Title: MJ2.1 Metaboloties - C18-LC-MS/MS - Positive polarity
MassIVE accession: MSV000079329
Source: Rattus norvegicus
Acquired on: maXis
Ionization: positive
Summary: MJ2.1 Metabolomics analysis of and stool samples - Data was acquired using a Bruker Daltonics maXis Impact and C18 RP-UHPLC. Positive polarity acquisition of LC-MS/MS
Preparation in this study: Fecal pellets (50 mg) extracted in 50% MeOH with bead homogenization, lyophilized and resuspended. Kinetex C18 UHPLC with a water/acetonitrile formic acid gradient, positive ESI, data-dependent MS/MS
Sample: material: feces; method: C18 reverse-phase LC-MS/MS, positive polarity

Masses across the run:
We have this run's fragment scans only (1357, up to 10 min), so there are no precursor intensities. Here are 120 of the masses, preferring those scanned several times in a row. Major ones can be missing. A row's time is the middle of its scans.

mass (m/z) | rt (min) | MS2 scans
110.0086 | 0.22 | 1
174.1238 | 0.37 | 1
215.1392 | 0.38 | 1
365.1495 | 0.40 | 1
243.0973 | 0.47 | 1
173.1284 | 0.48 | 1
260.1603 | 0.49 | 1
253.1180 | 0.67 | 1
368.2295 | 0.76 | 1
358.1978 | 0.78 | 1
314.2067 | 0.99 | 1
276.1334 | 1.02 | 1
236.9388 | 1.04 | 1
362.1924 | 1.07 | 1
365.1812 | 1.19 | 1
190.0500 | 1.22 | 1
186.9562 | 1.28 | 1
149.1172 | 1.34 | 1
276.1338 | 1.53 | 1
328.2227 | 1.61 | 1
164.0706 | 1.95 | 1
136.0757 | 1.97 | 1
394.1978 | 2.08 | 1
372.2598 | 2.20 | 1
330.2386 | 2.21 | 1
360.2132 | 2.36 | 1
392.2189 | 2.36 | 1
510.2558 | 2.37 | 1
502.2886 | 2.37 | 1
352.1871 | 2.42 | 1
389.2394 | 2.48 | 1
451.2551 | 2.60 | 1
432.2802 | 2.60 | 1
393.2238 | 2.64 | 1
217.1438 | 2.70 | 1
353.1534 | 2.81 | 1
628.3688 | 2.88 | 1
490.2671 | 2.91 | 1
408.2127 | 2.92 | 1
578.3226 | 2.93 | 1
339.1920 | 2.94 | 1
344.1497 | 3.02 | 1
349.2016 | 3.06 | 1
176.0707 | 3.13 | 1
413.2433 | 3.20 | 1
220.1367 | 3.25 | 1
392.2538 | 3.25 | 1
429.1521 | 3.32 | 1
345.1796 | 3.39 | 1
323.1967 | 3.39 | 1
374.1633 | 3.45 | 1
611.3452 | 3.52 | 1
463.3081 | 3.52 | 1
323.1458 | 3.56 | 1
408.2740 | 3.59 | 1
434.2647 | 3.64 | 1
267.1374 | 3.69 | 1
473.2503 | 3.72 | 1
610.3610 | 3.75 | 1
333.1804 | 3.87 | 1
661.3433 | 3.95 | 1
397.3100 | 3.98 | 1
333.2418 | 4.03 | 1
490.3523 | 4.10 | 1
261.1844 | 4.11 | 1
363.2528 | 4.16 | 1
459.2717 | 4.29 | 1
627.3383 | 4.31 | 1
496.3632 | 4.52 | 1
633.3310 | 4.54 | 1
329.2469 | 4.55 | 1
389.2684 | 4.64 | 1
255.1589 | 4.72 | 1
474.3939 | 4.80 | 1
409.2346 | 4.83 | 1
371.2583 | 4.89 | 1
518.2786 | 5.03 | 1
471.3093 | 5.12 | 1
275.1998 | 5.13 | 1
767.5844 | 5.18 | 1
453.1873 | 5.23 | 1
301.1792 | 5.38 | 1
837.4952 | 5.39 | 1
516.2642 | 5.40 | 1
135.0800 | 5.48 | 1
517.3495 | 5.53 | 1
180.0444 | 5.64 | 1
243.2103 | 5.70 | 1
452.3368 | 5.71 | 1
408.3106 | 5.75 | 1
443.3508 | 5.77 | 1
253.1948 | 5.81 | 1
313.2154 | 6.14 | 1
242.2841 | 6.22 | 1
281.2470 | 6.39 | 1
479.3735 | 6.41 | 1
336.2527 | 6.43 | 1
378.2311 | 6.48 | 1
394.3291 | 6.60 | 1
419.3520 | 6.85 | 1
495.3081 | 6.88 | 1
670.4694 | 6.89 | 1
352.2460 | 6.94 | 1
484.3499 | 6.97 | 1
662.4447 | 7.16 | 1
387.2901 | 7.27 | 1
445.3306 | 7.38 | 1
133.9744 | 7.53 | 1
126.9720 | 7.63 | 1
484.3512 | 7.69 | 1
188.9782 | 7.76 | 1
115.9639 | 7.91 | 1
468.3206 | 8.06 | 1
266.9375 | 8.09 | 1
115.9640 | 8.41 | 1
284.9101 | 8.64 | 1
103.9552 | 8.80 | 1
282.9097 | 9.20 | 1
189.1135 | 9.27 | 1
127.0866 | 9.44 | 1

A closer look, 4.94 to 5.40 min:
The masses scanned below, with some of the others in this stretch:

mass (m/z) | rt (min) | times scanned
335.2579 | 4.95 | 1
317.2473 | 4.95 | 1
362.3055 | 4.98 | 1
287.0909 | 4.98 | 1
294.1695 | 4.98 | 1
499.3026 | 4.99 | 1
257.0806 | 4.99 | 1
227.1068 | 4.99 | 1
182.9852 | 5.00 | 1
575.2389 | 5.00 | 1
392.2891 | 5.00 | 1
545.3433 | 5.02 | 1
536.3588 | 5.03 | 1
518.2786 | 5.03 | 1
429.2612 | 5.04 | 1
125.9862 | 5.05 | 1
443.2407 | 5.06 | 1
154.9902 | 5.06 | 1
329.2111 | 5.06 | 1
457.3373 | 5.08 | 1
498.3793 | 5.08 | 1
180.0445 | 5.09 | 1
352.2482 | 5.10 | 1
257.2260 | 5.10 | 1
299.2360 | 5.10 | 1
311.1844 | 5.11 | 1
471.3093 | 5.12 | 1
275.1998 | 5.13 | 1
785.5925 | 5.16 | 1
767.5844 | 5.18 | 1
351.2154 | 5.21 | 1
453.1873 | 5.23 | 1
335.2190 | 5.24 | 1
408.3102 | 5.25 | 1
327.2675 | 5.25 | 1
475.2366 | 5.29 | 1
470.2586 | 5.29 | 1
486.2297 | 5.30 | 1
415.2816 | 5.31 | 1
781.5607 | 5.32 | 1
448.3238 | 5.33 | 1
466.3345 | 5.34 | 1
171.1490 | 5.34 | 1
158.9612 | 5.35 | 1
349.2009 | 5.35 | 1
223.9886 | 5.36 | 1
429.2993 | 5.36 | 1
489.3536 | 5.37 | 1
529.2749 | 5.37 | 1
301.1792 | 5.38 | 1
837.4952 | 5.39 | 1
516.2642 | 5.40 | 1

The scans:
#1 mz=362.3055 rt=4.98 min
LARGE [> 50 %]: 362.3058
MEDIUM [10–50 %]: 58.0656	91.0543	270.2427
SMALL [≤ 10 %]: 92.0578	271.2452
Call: [M]+ of C23H40NO2; probably C[N+](C)(CCCCCCCCCCCCCC(=O)O)Cc1ccccc1 or a near isomer. Class: Benzene and substituted derivatives.
Annotated peaks: 58.0656: C3H8N+ | 91.0543: C7H7+ | 270.2427: C16H32NO2+ | 362.3058: C23H40NO2+ precursor

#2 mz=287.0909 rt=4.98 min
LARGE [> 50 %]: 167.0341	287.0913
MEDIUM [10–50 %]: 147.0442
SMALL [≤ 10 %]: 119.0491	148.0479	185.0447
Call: [M+H]+ of C16H14O5, probably Sakuranetin, COc1cc(O)c2c(c1)OC(c1ccc(O)cc1)CC2=O. Class: Flavonoids.
Annotated peaks: 119.0491: C8H7O+ | 147.0442: C9H7O2+ | 167.0341: C8H7O4+ | 185.0447: C8H9O5+ | 287.0913: C16H15O5+ precursor
Chance of each structure for C16H14O5 [M+H]+: Sakuranetin, COc1cc(O)c2c(c1)OC(c1ccc(O)cc1)CC2=O, p=0.74 | not listed, p=0.26

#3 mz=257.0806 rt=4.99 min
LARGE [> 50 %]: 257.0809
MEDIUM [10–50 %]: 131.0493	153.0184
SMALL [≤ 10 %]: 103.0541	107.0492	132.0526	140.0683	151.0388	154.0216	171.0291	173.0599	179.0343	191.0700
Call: Level 2: Pinocembrin | C15H12O4 | [M+H]+ | O=C1CC(c2ccccc2)Oc2cc(O)cc(O)c21.
Annotated peaks: 103.0541: C8H7+ | 107.0492: C7H7O+ | 131.0493: C9H7O+ | 151.0388: C8H7O3+ | 153.0184: C7H5O4+ | 173.0599: C11H9O2+ | 179.0343: C9H7O4+ from *C1CC(=O)c2c(O)cc(O)cc2O1 | 191.0700: C11H11O3+ | 257.0809: C15H13O4+ precursor

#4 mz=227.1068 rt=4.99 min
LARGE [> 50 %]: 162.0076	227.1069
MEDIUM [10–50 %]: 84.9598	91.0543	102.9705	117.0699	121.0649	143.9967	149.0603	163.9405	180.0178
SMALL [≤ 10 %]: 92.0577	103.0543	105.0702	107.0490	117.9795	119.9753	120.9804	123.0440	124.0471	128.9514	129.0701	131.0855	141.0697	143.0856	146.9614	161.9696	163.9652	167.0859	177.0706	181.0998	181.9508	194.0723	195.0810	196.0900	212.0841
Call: Ion formula C15H15O2+; adduct and structure open.
Annotated peaks: 91.0543: C7H7+ | 103.0543: C8H7+ | 105.0702: C8H9+ | 107.0490: C7H7O+ | 117.0699: C9H9+ | 121.0649: C8H9O+ | 123.0440: C7H7O2+ | 129.0701: C10H9+ | 131.0855: C10H11+ | 141.0697: C11H9+ | 143.0856: C11H11+ | 149.0603: C9H9O2+ | 167.0859: C13H11+ | 177.0706: C14H9+ | 195.0810: C14H11O+ | 227.1069: C15H15O2+ precursor

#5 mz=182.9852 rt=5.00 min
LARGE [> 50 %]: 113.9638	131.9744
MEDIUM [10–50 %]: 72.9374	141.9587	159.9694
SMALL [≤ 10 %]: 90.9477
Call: Reads as inorganic or metal-containing ion.

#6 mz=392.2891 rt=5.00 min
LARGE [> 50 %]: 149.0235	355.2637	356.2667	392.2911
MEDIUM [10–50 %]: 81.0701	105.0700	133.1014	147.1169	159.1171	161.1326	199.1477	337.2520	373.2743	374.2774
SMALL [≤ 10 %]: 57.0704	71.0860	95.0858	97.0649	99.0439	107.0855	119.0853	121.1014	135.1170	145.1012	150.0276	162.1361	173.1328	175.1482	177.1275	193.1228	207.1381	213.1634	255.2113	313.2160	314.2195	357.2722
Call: C24H39O4+; most likely C24H38O4 as [M+H]+. No structure assigned. Class: Steroids and steroid derivatives. What was isolated is the M+1 isotope of that ion.

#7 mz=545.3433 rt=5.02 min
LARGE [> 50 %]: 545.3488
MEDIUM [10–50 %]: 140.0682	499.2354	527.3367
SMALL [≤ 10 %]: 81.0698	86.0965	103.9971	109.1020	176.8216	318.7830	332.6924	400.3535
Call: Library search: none. No confident formula. Low-mass fragments fit 109.1020 C8H13+, 86.0965 C5H12N+, 81.0698 C6H9+. Commonly read as 86.0965 (leucine or isoleucine immonium), though other structures fit.

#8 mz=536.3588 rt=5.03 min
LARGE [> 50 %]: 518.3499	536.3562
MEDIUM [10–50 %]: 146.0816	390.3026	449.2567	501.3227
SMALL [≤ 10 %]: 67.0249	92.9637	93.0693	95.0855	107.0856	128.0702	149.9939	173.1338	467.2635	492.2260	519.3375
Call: Ion formula probably C30H50NO7+. This scan alone may not settle the call.
Annotated peaks: 93.0693: C7H9+ | 95.0855: C7H11+ | 107.0856: C8H11+ | 128.0702: C6H10NO2+ | 146.0816: C6H12NO3+ | 501.3227: C30H45O6+ | 518.3499: C30H48NO6+ | 536.3562: C30H50NO7+ precursor

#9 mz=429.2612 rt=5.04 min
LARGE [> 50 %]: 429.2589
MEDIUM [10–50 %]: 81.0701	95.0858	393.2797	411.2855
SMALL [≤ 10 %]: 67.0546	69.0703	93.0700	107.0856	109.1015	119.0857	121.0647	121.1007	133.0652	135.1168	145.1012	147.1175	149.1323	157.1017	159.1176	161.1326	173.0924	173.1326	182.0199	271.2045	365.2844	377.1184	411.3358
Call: C24H38NaO5+; most likely C24H38O5 as [M+Na]+. No structure assigned.
Annotated peaks: 67.0546: C5H7+ | 69.0703: C5H9+ | 81.0701: C6H9+ | 93.0700: C7H9+ | 95.0858: C7H11+ | 107.0856: C8H11+ | 109.1015: C8H13+ | 119.0857: C9H11+ | 121.0647: C8H9O+ | 121.1007: C9H13+ | 133.0652: C9H9O+ | 135.1168: C10H15+ | 145.1012: C11H13+ | 147.1175: C11H15+ | 149.1323: C11H17+ | 157.1017: C12H13+ | 159.1176: C12H15+ | 161.1326: C12H17+ | 173.1326: C13H17+ | 429.2589: C24H38NaO5+ precursor

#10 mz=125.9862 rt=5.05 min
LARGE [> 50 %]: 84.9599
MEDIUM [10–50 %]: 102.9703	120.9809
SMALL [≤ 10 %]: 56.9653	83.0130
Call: Probably not a sample metabolite as such: calcium adduct ion, CaC3H4NO2+.

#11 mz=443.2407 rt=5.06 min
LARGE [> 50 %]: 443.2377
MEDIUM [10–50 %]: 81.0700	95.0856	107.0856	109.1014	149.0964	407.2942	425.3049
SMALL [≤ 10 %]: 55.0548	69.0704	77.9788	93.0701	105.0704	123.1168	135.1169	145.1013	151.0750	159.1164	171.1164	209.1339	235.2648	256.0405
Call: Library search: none. No confident formula. Low-mass fragments fit 171.1164 C13H15+, 159.1164 C12H15+, 149.0964 C10H13O+, 145.1013 C11H13+, 135.1169 C10H15+, 123.1168 C9H15+, 109.1014 C8H13+, 107.0856 C8H11+, 105.0704 C8H9+, 95.0856 C7H11+, 93.0701 C7H9+, 81.0700 C6H9+, 69.0704 C5H9+, 55.0548 C4H7+.

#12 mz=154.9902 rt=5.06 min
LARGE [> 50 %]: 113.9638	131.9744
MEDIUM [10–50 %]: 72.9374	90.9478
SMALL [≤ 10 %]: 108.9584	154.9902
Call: Reads as inorganic or metal-containing ion.

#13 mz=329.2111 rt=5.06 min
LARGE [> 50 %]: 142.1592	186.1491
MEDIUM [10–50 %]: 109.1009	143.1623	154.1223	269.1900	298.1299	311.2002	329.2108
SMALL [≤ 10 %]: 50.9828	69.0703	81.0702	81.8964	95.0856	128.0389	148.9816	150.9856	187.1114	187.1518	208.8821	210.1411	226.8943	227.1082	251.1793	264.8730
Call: C21H29O3+; most likely C21H28O3 as [M+H]+. No structure assigned. Much of the strong signal is not assigned to this ion.

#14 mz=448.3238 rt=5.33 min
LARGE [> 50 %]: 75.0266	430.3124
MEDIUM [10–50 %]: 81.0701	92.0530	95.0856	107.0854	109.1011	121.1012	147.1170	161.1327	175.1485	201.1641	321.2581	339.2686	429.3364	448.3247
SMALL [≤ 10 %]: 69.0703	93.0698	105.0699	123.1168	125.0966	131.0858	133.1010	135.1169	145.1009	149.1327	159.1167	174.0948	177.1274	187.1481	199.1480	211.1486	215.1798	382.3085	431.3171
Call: Level 3: related to the [M+H-H2O]+ ion of Met-HDCA, CSCCC(NC(=O)CCC(C)C1CCC2C3CC(O)C4CC(O)CCC4(C)C3CCC12C)C(=O)O, with -C2H2O2 (-58.0055 Da). That gives C27H46NO2S+. The scaffold is a hypothesis.
Annotated peaks: 75.0266: C3H7S+ | 81.0701: C6H9+ | 92.0530: C3H10NS+ | 93.0698: C7H9+ | 95.0856: C7H11+ | 105.0699: C8H9+ | 107.0854: C8H11+ | 109.1011: C8H13+ | 121.1012: C9H13+ | 125.0966: C8H13O+ | 131.0858: C10H11+ | 133.1010: C10H13+ | 135.1169: C10H15+ | 145.1009: C11H13+ | 147.1170: C11H15+ | 149.1327: C11H17+ | 159.1167: C12H15+ | 161.1327: C12H17+ | 174.0948: C8H16NOS+ | 175.1485: C13H19+ | 177.1274: C12H17O+ | 187.1481: C14H19+ | 199.1480: C15H19+ | 201.1641: C15H21+ | 211.1486: C16H19+ | 215.1798: C16H23+ | 321.2581: C24H33+ | 339.2686: C24H35O+ | 430.3124: C27H44NOS+ | 448.3247: C27H46NO2S+ precursor

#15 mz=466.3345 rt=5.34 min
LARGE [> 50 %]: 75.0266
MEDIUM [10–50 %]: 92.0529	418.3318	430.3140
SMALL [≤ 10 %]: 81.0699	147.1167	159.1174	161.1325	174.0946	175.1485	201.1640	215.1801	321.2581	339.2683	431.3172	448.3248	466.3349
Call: Tentatively CSCCNC(=O)CCC(C)C1CCC2C3CCC4CC(O)CCC4(C)C3CC(O)C12C or a related isomer (C27H47NO3S, [M+H]+). Class: Steroids and steroid derivatives.
Annotated peaks: 75.0266: C3H7S+ | 92.0529: C3H10NS+ | 161.1325: C12H17+ | 174.0946: C8H16NOS+ | 201.1640: C15H21+ | 215.1801: C16H23+ | 321.2581: C24H33+ | 339.2683: C24H35O+ | 418.3318: C26H44NO3+ | 430.3140: C27H44NOS+ | 448.3248: C27H46NO2S+ | 466.3349: C27H48NO3S+ precursor
Chance of each structure for C27H47NO3S [M+H]+: CSCCNC(=O)CCC(C)C1CCC2C3CCC4CC(O)CCC4(C)C3CC(O)C12C, p=0.27 | CSCCNC(=O)CCC(C)C1CCC2C3C(O)CC4CC(O)CCC4(C)C3CCC12C, p=0.19 | not listed, p=0.54

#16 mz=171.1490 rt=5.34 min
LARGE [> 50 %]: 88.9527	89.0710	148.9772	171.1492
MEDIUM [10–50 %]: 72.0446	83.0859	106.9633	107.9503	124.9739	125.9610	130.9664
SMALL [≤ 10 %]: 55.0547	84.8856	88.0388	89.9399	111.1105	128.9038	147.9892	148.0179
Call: C9H19N2O+; most likely C9H18N2O as [M+H]+. No structure assigned.

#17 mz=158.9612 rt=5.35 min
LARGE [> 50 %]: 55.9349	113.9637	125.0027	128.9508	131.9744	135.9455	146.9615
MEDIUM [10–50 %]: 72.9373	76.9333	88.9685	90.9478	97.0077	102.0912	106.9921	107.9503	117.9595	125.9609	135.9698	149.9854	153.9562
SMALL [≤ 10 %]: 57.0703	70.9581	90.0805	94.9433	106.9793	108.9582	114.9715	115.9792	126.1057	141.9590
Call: Reads as inorganic or metal-containing ion.

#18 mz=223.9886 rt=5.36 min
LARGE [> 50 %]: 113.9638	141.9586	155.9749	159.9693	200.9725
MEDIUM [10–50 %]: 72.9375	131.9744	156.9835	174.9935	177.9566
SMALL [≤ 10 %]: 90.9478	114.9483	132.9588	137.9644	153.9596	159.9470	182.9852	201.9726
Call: Reads as inorganic or metal-containing ion.

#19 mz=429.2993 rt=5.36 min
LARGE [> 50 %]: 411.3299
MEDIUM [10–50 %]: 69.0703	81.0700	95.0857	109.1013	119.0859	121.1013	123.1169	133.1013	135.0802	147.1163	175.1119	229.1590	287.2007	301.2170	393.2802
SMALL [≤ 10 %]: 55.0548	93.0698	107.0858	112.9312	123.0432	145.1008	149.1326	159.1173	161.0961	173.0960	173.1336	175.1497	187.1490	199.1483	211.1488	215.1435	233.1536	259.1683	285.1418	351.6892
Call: Ion formula probably C27H41O4+.
Annotated peaks: 55.0548: C4H7+ | 69.0703: C5H9+ | 81.0700: C6H9+ | 93.0698: C7H9+ | 95.0857: C7H11+ | 107.0858: C8H11+ | 109.1013: C8H13+ | 119.0859: C9H11+ | 121.1013: C9H13+ | 123.0432: C7H7O2+ | 123.1169: C9H15+ | 133.1013: C10H13+ | 135.0802: C9H11O+ | 145.1008: C11H13+ | 147.1163: C11H15+ | 149.1326: C11H17+ | 159.1173: C12H15+ | 161.0961: C11H13O+ | 173.0960: C12H13O+ | 175.1119: C12H15O+ | 187.1490: C14H19+ | 199.1483: C15H19+ | 211.1488: C16H19+ | 215.1435: C15H19O+ | 229.1590: C16H21O+ | 233.1536: C15H21O2+ | 259.1683: C17H23O2+ | 287.2007: C19H27O2+ | 301.2170: C20H29O2+ | 393.2802: C27H37O2+

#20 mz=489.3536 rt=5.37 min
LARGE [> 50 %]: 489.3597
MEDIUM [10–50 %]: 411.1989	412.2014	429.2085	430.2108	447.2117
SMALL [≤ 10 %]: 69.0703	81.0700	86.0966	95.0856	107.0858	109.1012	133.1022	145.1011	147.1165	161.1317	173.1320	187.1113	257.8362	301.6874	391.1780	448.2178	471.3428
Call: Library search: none. No confident formula. Low-mass fragments fit 173.1320 C13H17+, 161.1317 C12H17+, 147.1165 C11H15+, 145.1011 C11H13+, 109.1012 C8H13+, 107.0858 C8H11+, 95.0856 C7H11+, 86.0966 C5H12N+, 81.0700 C6H9+, 69.0703 C5H9+.

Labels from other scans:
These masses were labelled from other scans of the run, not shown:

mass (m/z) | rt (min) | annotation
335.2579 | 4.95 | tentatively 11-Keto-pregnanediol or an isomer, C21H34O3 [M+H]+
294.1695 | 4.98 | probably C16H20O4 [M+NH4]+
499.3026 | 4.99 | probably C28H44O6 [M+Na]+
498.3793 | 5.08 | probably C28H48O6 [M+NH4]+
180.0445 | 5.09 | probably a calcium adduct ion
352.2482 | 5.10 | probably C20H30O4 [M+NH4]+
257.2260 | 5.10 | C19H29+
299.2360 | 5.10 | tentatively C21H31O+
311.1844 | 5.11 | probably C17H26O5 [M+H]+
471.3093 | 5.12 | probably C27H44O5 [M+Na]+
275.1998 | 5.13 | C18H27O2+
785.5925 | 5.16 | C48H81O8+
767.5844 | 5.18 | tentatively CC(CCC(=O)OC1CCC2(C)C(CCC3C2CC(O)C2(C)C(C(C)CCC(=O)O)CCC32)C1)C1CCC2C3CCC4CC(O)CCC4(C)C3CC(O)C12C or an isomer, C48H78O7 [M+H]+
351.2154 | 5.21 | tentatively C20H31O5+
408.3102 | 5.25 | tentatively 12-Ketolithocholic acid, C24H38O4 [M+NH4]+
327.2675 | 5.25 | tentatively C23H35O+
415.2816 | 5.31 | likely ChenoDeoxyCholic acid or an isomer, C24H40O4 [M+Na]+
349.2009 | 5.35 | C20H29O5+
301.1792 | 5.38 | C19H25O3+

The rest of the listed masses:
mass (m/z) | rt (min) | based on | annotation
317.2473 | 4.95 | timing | probably [M+H-H2O]+ of the molecule that gives 335.2579 (tentatively 11-Keto-pregnanediol or an isomer)
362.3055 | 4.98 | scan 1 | likely C[N+](C)(CCCCCCCCCCCCCC(=O)O)Cc1ccccc1 or an isomer, C23H40NO2 [M]+
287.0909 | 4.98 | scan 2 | likely Sakuranetin, C16H14O5 [M+H]+
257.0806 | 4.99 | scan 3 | putatively Pinocembrin, C15H12O4 [M+H]+
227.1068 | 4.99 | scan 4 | C15H15O2+
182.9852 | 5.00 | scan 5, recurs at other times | probably an inorganic or metal-containing ion (perhaps background, or a peak's tail)
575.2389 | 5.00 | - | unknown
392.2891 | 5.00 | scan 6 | perhaps an isotope peak of C24H39O4+
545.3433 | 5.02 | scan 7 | unknown
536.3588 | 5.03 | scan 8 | tentatively C30H50NO7+
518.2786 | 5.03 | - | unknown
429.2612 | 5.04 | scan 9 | probably C24H38O5 [M+Na]+
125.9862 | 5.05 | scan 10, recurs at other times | probably a calcium adduct ion (perhaps background, or a peak's tail)
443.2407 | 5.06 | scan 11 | unknown
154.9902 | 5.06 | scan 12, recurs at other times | probably an inorganic or metal-containing ion (perhaps background, or a peak's tail)
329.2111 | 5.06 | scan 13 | probably C21H28O3 [M+H]+ (the spectrum may be mixed)
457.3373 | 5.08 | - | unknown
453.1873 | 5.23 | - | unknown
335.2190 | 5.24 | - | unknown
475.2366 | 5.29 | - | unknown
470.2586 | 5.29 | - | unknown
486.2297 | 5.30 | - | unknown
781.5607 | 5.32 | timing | probably [2M+H]+ of the molecule that gives 408.3102 (tentatively 12-Ketolithocholic acid)
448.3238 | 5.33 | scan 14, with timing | probably [M+H-H2O]+ of the molecule that gives 466.3345 (C27H47NO3S)
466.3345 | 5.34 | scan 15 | tentatively CSCCNC(=O)CCC(C)C1CCC2C3CCC4CC(O)CCC4(C)C3CC(O)C12C or an isomer, C27H47NO3S [M+H]+
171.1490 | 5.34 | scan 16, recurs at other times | probably C9H18N2O [M+H]+ (perhaps background, or a peak's tail)
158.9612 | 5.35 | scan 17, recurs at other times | probably an inorganic or metal-containing ion (perhaps background, or a peak's tail)
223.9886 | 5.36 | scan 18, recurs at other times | probably an inorganic or metal-containing ion (perhaps background, or a peak's tail)
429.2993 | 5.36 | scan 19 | tentatively C27H41O4+
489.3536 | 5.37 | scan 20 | unknown
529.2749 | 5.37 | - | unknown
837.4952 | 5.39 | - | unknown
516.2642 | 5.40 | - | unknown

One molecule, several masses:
- At 4.95 min, 2 masses probably come from one molecule, tentatively 11-Keto-pregnanediol or an isomer (C21H34O3): 335.2579 [M+H]+ and 317.2473 [M+H-H2O]+.
- At 5.25 min, 2 masses probably come from one molecule, tentatively 12-Ketolithocholic acid (C24H38O4): 408.3102 [M+NH4]+ and 781.5607 [2M+H]+.
- At 5.34 min, 2 masses probably come from one molecule, tentatively CSCCNC(=O)CCC(C)C1CCC2C3CCC4CC(O)CCC4(C)C3CC(O)C12C or an isomer (C27H47NO3S): 466.3345 [M+H]+ and 448.3238 [M+H-H2O]+.